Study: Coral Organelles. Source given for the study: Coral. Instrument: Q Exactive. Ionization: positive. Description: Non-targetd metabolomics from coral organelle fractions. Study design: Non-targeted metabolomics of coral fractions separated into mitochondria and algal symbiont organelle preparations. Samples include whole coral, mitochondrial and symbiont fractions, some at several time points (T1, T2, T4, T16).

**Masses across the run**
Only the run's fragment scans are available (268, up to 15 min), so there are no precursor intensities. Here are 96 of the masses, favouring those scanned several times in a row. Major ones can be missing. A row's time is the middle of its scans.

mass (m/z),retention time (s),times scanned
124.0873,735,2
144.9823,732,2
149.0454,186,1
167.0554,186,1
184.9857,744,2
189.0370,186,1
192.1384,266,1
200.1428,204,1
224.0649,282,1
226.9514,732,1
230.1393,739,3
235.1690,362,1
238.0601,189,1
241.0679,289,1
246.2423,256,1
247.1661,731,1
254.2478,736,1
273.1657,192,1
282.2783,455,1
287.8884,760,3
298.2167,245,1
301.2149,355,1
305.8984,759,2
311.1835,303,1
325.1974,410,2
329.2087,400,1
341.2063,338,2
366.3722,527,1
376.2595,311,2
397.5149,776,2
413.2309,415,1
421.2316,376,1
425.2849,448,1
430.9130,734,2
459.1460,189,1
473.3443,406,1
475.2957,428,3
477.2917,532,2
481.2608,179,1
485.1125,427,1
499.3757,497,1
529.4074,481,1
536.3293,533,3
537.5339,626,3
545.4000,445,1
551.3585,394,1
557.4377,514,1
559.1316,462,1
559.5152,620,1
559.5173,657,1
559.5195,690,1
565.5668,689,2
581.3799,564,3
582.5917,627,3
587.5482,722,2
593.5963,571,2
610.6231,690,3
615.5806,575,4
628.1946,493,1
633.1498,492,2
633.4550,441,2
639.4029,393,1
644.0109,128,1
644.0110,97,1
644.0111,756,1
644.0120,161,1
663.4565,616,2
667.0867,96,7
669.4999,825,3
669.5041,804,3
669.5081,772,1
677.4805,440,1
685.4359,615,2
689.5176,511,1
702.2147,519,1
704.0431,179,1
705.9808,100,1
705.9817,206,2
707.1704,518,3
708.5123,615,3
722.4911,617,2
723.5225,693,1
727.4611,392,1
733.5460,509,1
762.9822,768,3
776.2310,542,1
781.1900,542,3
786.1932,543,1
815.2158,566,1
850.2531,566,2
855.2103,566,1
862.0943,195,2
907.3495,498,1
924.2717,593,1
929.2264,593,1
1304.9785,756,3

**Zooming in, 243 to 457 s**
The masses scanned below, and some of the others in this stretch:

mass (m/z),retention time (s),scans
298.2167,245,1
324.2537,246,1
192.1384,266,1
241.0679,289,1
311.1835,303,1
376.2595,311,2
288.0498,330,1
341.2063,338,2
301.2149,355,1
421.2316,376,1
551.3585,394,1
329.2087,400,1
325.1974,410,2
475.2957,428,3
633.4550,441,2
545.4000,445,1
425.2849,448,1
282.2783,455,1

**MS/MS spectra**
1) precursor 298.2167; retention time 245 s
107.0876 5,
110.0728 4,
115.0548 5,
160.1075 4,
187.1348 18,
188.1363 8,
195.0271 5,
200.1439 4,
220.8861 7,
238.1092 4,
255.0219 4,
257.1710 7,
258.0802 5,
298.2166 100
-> Tentative composition C20H28NO+.

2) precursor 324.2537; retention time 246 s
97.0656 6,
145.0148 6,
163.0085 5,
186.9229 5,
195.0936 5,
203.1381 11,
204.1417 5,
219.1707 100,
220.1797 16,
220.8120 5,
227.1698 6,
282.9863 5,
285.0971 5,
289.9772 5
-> Tentative composition C19H34NO3+. Much of the strong signal is not assigned to this ion.

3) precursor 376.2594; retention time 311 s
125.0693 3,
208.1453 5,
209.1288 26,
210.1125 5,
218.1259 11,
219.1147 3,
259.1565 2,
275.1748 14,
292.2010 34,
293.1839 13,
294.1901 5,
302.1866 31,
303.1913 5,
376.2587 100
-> [M+H]+ of C21H33N3O3; best candidate, uncertain: CC(C)(C)C(=O)Nc1cc(NC(=O)C(C)(C)C)cc(NC(=O)C(C)(C)C)c1.
Candidates for C21H33N3O3 [M+H]+, with the chance of each: CC(C)(C)C(=O)Nc1cc(NC(=O)C(C)(C)C)cc(NC(=O)C(C)(C)C)c1 0.69; other 0.31
Peak assignments: 208.1453 C11H18N3O+; 209.1288 C11H17N2O2+; 210.1125 C11H16NO3+; 275.1748 C16H23N2O2+; 292.2010 C16H26N3O2+ loss of C5H8O; 302.1866 C17H24N3O2+ loss of C4H10O; 376.2587 C21H34N3O3+ (precursor)

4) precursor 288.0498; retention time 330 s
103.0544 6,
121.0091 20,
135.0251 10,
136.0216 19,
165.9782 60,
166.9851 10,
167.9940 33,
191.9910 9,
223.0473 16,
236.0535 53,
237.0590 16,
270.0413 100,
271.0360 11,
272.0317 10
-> [M+H]+ of C15H13NOS2; best candidate, uncertain: 2-(1,3-benzothiazol-2-ylsulfanyl)-1-phenylethanol, OC(CSc1nc2ccccc2s1)c1ccccc1.
Candidates for C15H13NOS2 [M+H]+, with the chance of each: 2-(1,3-benzothiazol-2-ylsulfanyl)-1-phenylethanol, OC(CSc1nc2ccccc2s1)c1ccccc1 0.59; other 0.41
Peak assignments: 103.0544 C8H7+; 136.0216 C7H6NS+; 165.9782 C7H4NS2+; 167.9940 C7H6NS2+; 236.0535 C15H10NS+; 270.0413 C15H12NS2+ loss of H2O; 272.0317 C15H12OS2+•

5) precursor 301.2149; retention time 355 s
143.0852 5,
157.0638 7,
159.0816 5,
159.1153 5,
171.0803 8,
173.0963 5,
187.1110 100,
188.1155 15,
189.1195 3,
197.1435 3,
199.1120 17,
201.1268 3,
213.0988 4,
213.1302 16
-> Ion C20H29O2+, likely [M+H]+ of C20H28O2; structure open. Likely class: Prenol lipids.
Candidates for C20H28O2 [M+H]+, with the chance of each: 7-oxodehydroabietinol, CC(C)c1ccc2c(c1)C(=O)CC1C(C)(CO)CCCC21C 0.24; other 0.76
Peak assignments: 143.0852 C11H11+; 171.0803 C12H11O+; 173.0963 C12H13O+; 187.1110 C13H15O+; 199.1120 C14H15O+

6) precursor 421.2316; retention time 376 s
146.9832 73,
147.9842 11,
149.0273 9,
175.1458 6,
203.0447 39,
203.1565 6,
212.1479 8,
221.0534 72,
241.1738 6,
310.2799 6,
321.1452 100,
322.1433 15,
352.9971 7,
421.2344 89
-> The ion is C18H39NaO7P+. A better scan would help confirm this.

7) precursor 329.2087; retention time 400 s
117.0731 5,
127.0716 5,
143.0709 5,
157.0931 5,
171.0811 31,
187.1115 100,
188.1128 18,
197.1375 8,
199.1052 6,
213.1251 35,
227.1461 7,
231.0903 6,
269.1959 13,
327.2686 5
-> Tentative composition C19H30NaO3+. This ion alone may not settle the call.
Peak assignments: 143.0709 C7H11O3+; 171.0811 C12H11O+; 187.1115 C13H15O+; 213.1251 C13H18NaO+

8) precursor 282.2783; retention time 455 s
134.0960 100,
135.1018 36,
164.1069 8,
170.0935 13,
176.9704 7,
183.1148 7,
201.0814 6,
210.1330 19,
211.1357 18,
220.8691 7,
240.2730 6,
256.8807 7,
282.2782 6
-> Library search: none. Formula: undetermined.

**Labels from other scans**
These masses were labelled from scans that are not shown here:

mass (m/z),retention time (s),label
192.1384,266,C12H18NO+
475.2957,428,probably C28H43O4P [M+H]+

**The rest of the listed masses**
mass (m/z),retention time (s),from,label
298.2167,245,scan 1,tentatively C20H28NO+
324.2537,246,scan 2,tentatively C19H34NO3+ (the spectrum may be mixed)
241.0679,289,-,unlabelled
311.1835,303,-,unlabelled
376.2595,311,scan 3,"tentatively CC(C)(C)C(=O)Nc1cc(NC(=O)C(C)(C)C)cc(NC(=O)C(C)(C)C)c1, C21H33N3O3 [M+H]+, usually a lab contaminant"
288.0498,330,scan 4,"tentatively 2-(1,3-benzothiazol-2-ylsulfanyl)-1-phenylethanol, C15H13NOS2 [M+H]+"
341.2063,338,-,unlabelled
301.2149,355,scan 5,probably C20H28O2 [M+H]+
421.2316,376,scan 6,probably C18H39NaO7P+
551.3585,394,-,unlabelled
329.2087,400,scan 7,tentatively C19H30NaO3+
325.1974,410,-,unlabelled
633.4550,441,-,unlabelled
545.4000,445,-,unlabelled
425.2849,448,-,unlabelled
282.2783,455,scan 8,unlabelled